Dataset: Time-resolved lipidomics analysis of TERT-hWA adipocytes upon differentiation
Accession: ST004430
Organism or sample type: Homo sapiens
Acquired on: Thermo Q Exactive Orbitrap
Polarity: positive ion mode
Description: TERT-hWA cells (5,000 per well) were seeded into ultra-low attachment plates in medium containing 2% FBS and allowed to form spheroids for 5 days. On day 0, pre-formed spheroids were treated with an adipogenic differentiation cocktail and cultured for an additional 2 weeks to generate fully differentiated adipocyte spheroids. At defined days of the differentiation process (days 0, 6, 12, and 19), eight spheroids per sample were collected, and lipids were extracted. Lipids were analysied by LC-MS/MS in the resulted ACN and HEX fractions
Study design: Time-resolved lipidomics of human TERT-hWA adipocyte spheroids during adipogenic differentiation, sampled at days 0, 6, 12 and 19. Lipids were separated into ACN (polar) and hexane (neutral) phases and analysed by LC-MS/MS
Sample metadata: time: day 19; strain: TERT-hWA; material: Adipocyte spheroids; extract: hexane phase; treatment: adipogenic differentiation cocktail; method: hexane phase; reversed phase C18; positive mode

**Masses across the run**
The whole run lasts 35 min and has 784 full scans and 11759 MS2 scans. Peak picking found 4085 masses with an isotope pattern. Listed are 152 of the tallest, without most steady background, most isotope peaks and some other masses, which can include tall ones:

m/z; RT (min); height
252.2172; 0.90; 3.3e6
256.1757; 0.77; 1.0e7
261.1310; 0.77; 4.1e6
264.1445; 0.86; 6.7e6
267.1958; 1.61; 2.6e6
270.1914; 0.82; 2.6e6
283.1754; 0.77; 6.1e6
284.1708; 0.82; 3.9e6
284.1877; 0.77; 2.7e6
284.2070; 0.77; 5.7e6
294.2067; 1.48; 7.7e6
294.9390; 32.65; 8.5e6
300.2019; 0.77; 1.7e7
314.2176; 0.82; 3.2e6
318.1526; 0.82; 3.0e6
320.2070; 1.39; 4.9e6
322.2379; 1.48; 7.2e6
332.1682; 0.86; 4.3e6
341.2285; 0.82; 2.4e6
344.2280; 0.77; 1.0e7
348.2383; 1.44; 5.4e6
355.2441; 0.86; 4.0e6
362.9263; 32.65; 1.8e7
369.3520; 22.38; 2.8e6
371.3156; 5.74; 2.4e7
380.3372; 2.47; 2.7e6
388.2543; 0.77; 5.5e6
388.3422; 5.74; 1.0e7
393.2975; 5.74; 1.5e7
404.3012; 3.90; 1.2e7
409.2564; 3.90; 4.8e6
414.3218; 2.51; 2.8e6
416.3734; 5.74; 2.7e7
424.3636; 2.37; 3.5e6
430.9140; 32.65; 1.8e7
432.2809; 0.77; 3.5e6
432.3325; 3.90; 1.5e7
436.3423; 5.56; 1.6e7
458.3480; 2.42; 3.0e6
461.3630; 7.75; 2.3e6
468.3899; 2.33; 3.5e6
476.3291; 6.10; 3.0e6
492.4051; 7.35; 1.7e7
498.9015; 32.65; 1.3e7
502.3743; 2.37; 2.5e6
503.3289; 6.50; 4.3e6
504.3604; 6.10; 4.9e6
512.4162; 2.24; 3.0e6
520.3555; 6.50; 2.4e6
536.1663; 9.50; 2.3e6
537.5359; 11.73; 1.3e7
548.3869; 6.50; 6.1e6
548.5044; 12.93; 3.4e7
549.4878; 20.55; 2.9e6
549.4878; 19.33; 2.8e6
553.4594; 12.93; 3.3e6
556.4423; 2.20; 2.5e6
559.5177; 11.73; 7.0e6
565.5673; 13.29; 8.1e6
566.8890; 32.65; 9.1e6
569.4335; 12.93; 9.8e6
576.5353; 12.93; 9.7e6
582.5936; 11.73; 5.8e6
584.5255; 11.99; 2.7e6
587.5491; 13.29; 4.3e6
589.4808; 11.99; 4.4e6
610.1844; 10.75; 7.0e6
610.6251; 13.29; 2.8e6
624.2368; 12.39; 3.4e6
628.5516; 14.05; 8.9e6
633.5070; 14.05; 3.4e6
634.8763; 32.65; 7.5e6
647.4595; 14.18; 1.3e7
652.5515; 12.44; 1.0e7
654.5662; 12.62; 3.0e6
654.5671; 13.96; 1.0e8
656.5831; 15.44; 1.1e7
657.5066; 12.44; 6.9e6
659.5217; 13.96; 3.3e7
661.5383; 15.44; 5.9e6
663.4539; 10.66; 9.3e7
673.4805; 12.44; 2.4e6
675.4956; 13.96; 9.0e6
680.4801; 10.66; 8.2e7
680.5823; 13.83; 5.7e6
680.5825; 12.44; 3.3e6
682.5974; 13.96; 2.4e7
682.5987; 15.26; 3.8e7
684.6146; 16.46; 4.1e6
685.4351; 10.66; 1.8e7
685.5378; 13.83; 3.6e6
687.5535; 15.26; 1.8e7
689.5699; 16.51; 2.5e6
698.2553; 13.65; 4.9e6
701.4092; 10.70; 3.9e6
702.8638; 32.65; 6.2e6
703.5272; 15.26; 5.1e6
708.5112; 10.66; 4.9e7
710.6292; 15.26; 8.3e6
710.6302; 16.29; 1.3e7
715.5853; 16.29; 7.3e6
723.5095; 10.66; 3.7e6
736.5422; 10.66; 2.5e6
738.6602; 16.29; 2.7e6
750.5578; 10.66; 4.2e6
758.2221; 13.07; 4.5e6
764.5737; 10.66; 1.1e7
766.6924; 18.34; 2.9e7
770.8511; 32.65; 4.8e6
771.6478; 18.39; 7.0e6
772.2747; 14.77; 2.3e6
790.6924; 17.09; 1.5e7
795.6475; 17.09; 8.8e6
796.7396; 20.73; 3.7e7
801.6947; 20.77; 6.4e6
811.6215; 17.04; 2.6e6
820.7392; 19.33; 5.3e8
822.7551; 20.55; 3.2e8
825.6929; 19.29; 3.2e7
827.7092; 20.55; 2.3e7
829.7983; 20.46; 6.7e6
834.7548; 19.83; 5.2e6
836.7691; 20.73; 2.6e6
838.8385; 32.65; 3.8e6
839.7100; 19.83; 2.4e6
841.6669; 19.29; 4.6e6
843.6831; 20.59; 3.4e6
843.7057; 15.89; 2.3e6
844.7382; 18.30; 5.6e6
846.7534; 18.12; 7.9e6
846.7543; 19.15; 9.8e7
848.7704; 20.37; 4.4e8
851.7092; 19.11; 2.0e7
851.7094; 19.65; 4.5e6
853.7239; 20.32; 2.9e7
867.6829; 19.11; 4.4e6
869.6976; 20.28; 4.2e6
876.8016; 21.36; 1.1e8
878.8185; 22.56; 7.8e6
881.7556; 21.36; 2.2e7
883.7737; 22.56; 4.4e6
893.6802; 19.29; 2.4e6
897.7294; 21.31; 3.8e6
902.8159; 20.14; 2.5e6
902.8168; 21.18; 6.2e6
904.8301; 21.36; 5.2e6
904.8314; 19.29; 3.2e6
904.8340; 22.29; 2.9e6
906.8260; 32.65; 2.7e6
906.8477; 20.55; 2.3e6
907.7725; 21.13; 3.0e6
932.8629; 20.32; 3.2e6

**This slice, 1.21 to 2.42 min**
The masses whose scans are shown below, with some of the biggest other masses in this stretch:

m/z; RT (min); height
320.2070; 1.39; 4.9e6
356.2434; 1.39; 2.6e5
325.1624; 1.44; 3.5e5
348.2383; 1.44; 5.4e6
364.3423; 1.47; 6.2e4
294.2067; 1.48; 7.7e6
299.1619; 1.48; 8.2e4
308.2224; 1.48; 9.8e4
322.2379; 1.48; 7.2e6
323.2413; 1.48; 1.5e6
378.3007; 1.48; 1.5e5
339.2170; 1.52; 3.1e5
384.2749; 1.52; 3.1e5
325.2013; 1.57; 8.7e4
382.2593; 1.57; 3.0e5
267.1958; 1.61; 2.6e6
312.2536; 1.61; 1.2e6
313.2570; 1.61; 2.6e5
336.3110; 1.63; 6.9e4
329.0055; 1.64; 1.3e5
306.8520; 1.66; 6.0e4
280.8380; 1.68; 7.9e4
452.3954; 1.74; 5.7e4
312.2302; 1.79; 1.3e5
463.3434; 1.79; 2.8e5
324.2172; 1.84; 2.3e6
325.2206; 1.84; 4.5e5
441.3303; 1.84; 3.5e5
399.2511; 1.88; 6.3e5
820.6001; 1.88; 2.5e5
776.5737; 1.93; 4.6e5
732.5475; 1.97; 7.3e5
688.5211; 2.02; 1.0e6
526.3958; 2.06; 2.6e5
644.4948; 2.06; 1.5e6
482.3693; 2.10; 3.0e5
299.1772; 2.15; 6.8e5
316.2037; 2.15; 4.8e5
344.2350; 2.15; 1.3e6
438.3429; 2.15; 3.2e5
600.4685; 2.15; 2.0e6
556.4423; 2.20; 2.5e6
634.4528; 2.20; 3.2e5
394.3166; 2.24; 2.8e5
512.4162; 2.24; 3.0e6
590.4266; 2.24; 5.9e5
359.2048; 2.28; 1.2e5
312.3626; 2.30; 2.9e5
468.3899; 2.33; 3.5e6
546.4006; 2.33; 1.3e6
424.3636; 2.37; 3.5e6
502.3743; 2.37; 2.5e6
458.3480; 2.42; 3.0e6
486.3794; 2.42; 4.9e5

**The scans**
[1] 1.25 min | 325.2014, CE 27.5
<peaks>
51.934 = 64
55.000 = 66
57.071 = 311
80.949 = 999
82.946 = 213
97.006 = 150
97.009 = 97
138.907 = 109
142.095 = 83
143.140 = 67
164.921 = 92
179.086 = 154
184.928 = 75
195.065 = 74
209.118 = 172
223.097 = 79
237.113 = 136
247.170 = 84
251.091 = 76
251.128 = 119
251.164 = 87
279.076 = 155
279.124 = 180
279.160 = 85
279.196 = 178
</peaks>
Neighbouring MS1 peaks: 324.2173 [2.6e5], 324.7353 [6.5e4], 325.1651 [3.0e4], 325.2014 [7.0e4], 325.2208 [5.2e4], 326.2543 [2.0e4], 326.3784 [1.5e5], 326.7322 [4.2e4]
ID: Composition C18H29O5+; not identified further. This ion alone may not settle the call. Some main peaks are unassigned, so the spectrum may be mixed. The spectrum may be mixed.

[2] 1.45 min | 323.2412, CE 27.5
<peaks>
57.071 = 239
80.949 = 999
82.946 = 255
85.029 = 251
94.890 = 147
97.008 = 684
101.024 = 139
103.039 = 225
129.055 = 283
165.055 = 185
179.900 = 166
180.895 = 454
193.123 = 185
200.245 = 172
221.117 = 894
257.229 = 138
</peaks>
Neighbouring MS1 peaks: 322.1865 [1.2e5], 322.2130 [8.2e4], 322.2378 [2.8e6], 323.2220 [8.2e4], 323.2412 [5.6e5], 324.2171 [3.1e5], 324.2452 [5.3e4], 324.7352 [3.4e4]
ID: Tentative composition C19H32NO3+. What was isolated is the M+1 isotope of that ion.

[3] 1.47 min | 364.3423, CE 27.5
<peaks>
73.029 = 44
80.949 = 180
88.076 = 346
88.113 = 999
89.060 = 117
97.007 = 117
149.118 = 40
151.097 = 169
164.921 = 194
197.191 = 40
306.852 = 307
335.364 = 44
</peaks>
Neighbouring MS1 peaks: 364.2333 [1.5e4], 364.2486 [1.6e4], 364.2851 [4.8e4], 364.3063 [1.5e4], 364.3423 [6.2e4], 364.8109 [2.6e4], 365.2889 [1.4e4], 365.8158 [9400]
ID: Tentative composition C20H46NO4+. This spectrum alone may not be enough to confirm it. The spectrum may be mixed.
Assigned peaks: 73.029 = C3H5O2+; 149.118 = C7H17O3+; 151.097 = C6H15O4+; 197.191 = C13H25O+

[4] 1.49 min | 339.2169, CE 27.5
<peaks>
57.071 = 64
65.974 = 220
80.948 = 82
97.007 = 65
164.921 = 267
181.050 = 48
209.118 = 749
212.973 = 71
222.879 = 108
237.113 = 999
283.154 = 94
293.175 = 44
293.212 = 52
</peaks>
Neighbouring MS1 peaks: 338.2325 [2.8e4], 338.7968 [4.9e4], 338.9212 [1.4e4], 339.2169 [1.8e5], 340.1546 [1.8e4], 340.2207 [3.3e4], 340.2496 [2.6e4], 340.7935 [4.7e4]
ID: Tentative composition C19H31O5+.
Assigned peaks: 57.071 = C4H9+; 181.050 = C9H9O4+; 209.118 = C12H17O3+; 237.113 = C13H17O4+; 283.154 = C15H23O5+; 293.175 = C17H25O4+; 293.212 = C18H29O3+

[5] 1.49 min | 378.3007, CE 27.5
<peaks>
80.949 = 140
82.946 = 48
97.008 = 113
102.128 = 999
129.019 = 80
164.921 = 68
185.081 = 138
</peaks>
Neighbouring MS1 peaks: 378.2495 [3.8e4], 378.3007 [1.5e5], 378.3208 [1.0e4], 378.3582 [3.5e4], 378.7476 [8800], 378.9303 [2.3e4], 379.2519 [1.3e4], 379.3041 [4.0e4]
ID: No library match. Candidate ion formulas, none certain: C23H40NO3+, score 0.16. Fragments with one fitting formula: 129.019 C5H5O4+, 102.128 C6H16N+.

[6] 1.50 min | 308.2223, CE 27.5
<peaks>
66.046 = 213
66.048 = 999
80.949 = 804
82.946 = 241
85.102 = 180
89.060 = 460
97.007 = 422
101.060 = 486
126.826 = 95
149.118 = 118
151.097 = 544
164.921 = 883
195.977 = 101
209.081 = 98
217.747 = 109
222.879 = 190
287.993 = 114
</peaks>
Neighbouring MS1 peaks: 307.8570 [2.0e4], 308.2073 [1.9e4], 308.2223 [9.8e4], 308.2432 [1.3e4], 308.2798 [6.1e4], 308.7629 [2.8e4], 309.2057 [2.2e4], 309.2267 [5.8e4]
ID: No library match. Formula: undetermined. Fragments with one fitting formula: 149.118 C7H17O3+, 101.060 C5H9O2+, 89.060 C4H9O2+, 85.102 C6H13+. Possible markers: 89.060 (polyethylene glycol unit). The spectrum may be mixed.

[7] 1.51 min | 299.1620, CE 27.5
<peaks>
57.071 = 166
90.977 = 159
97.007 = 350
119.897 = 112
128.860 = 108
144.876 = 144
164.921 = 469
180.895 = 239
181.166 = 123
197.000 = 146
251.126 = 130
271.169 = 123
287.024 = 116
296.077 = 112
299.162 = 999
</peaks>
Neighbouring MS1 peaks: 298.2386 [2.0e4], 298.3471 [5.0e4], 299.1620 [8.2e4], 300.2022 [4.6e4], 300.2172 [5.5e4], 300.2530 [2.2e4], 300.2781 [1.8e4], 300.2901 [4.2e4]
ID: Composition C17H24NaO3+; not identified further. This ion alone may not settle the call.

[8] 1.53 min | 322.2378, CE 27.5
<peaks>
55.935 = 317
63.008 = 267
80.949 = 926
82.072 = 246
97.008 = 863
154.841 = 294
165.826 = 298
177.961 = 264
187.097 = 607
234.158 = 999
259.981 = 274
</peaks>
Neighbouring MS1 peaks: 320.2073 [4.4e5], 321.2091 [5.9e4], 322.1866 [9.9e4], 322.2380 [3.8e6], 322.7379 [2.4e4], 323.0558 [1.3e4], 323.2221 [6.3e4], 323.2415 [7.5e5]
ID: Tentative composition C19H32NO3+. Some main peaks are unassigned, so the spectrum may be mixed.

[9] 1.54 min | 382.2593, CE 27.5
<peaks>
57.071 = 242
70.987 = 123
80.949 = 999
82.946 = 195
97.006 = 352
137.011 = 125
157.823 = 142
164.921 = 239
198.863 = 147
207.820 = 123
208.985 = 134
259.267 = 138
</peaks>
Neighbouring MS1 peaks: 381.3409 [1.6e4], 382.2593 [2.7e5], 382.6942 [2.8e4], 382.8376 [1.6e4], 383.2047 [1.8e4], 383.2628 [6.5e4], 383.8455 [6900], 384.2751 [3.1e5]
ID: Tentative composition C21H36NO5+. A better scan would help confirm this. Some main peaks are unassigned, so the spectrum may be mixed.

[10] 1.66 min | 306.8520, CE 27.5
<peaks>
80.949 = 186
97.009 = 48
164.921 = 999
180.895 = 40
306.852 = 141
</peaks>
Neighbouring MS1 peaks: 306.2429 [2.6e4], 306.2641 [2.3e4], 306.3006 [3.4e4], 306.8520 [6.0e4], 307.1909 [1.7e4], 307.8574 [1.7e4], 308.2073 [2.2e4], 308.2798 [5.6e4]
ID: Reads as inorganic or metal-containing ion. The spectrum may be mixed.

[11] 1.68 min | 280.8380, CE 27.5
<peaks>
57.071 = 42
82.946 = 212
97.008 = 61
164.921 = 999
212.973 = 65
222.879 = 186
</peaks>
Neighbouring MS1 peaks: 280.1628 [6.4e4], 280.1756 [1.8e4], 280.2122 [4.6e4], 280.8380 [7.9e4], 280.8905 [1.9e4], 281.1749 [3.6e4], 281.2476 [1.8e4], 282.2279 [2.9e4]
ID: Reads as inorganic or metal-containing ion. The spectrum may be mixed.

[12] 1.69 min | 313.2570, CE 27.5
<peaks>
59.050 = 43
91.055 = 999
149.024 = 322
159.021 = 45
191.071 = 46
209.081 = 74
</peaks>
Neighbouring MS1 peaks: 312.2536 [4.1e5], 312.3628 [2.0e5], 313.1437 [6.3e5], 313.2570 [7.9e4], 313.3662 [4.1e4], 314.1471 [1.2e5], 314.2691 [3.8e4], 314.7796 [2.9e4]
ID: Composition C18H34NO3+; not identified further. What was isolated is the M+1 isotope of that ion. The spectrum may be mixed.

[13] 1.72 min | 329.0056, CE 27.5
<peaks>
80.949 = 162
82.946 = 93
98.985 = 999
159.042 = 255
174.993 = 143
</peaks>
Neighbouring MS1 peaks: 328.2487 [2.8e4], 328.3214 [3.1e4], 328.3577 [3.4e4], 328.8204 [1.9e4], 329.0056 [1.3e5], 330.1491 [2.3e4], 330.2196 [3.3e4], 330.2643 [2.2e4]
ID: Tentative composition C9H19Cl3O4P+. What was isolated is the M+2 isotope of that ion.

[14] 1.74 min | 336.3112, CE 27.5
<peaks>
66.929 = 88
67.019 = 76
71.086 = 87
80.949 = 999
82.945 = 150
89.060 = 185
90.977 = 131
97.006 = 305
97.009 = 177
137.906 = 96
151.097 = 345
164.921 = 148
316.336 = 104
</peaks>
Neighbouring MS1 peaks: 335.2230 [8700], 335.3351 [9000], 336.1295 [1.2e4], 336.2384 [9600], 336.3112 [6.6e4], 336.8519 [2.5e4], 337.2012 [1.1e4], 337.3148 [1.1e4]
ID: Tentative composition C18H42NO4+. A better scan would help confirm this. Some main peaks are unassigned, so the spectrum may be mixed.

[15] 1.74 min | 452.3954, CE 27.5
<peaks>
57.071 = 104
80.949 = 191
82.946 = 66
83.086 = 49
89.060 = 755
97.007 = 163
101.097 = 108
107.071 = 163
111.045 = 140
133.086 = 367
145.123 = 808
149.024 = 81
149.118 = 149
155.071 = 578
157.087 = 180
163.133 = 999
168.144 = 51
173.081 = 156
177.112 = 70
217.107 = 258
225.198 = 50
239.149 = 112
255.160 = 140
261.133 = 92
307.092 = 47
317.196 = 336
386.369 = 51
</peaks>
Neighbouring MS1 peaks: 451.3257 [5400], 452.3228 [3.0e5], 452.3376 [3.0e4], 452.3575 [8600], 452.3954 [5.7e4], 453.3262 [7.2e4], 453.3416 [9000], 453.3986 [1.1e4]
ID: C24H54NO6+; most likely C24H50O6 as [M+NH4]+. No structure assigned. The spectrum may be mixed.
Assigned peaks: 57.071 = C4H9+; 83.086 = C6H11+; 101.097 = C6H13O+; 107.071 = C4H11O3+; 111.045 = C6H7O2+; 145.123 = C8H17O2+; 149.118 = C7H17O3+; 155.071 = C8H11O3+; 157.087 = C8H13O3+; 163.133 = C8H19O3+; 173.081 = C8H13O4+; 239.149 = C10H23O6+
Chance of each structure for C24H50O6 [M+NH4]+: CCCCCCCCCCCCCCOCCOCCOCCOCCOCCO, p=19%; CCCCCCCCCCOCCOCCOCCOCCOCCOCCCC, p=9%; none of these, p=72%

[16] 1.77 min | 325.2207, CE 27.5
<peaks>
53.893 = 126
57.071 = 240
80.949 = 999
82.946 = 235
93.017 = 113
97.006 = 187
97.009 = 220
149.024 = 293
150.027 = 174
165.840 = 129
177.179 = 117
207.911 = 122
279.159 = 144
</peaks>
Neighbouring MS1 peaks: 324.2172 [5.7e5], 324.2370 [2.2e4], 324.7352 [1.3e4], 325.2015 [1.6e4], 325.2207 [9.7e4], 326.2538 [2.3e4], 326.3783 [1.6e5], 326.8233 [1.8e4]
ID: Composition C18H30NO4+; not identified further. What was isolated is the M+1 isotope of that ion.

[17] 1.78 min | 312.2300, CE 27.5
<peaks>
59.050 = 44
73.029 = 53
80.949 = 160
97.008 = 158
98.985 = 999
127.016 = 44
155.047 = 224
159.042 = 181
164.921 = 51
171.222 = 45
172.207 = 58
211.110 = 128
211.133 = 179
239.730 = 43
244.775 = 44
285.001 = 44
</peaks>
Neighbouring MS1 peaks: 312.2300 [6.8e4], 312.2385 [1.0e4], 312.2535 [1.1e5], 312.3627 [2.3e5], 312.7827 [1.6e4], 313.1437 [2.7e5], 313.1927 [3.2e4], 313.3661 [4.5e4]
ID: Tentative composition C14H35NO4P+. Class: Organic phosphoric acids and derivatives. A better scan would help confirm this. The spectrum may be mixed.
Assigned peaks: 59.050 = C3H7O+; 98.985 = H4O4P+; 127.016 = C2H8O4P+; 155.047 = C4H12O4P+; 172.207 = C11H26N+; 211.110 = C8H20O4P+

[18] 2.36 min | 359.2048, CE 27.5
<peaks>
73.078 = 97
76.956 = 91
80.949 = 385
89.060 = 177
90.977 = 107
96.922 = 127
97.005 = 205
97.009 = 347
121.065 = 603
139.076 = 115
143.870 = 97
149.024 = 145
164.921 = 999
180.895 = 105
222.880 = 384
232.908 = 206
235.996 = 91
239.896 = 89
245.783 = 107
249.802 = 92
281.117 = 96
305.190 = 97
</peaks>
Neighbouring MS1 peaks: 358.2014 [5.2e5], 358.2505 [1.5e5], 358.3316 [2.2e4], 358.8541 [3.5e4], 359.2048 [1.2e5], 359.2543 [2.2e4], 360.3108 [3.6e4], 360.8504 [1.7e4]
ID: Composition C21H28NO4+; not identified further. What was isolated is the M+1 isotope of that ion.

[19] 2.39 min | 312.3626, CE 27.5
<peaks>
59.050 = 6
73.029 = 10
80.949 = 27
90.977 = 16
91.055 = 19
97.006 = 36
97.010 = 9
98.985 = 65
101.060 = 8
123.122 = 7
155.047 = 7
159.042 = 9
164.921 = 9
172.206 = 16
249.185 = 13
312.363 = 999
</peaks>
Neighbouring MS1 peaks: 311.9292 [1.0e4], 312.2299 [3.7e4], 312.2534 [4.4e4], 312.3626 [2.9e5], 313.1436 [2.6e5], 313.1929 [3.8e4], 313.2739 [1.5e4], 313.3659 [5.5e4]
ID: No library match. Formula: undetermined. Fragments with one fitting formula: 172.206 C11H26N+, 101.060 C5H9O2+, 91.055 C7H7+, 73.029 C3H5O2+. Possible markers: 91.055 (benzyl or tropylium).

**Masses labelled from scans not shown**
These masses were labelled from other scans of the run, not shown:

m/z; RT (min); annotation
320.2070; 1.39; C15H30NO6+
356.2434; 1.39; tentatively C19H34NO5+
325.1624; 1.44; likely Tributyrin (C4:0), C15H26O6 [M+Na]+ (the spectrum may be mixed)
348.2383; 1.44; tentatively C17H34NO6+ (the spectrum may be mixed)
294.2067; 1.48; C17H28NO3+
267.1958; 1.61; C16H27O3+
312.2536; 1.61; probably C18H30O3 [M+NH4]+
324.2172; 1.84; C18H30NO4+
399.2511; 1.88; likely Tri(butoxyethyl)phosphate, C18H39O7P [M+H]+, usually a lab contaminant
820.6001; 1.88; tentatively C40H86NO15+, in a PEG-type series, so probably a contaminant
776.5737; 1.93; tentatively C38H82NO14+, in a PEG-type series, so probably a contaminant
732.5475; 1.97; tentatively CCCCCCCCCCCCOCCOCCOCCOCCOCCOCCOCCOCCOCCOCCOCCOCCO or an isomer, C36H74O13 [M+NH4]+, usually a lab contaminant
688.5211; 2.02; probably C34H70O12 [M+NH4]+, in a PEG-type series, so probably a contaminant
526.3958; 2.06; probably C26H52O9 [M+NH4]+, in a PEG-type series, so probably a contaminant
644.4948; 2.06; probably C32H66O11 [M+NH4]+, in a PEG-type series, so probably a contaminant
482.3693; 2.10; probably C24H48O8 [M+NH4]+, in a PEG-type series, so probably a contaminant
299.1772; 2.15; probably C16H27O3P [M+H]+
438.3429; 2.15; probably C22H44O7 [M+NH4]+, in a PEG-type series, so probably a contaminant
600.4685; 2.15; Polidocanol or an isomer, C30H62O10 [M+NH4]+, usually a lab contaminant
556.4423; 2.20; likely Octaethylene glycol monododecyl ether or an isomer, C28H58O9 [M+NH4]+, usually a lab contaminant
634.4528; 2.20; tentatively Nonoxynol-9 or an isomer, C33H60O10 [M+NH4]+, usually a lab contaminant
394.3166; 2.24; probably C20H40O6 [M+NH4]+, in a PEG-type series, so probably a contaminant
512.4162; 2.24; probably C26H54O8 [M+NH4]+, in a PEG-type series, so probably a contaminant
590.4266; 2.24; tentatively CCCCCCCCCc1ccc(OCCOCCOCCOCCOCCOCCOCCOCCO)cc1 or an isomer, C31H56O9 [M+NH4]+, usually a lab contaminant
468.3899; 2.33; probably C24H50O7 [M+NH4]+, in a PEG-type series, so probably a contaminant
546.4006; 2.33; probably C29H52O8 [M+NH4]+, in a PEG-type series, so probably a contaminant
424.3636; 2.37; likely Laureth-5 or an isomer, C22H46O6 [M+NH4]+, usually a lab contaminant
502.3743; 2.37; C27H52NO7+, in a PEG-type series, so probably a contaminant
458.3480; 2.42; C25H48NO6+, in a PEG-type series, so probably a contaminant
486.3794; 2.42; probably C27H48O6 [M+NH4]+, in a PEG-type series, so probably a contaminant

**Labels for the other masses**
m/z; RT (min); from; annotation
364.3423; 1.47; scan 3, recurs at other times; tentatively C20H46NO4+ (the spectrum may be mixed) (perhaps background, or a peak's tail)
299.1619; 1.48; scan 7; probably C17H24NaO3+
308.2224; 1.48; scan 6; unknown
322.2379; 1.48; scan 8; tentatively C19H32NO3+ (the spectrum may be mixed)
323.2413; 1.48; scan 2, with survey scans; probably an isotope peak of 322.2379
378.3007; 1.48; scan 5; unknown
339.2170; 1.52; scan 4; tentatively C19H31O5+
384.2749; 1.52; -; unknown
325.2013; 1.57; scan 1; probably C18H29O5+ (the spectrum may be mixed)
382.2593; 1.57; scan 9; tentatively C21H36NO5+ (the spectrum may be mixed)
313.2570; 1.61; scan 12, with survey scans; probably an isotope peak of 312.2536
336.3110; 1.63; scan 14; tentatively C18H42NO4+ (the spectrum may be mixed)
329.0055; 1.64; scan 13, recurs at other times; perhaps an isotope peak of C9H19Cl3O4P+ (perhaps background, or a peak's tail)
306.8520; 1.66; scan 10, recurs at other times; probably an inorganic or metal-containing ion (perhaps background, or a peak's tail)
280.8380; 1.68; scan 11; probably an inorganic or metal-containing ion
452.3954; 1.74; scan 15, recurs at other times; probably C24H50O6 [M+NH4]+ (the spectrum may be mixed) (perhaps background, or a peak's tail)
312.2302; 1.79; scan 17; tentatively C14H35NO4P+ (the spectrum may be mixed)
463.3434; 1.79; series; probably an ethoxylated polymer, in a series 44.026 Da apart in neutral mass
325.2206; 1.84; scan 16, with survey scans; probably an isotope peak of 324.2172
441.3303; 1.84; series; probably an ethoxylated polymer, in a series 44.026 Da apart in neutral mass
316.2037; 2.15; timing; probably [M+NH4]+ of the molecule that gives 299.1772 (C16H27O3P)
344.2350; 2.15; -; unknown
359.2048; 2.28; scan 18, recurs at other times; perhaps an isotope peak of C21H28NO4+ (perhaps background, or a peak's tail)
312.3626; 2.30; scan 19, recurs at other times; unknown (perhaps background, or a peak's tail)

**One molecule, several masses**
- At 2.15 min, 2 masses probably come from one molecule, C16H27O3P: 299.1772 [M+H]+ and 316.2037 [M+NH4]+.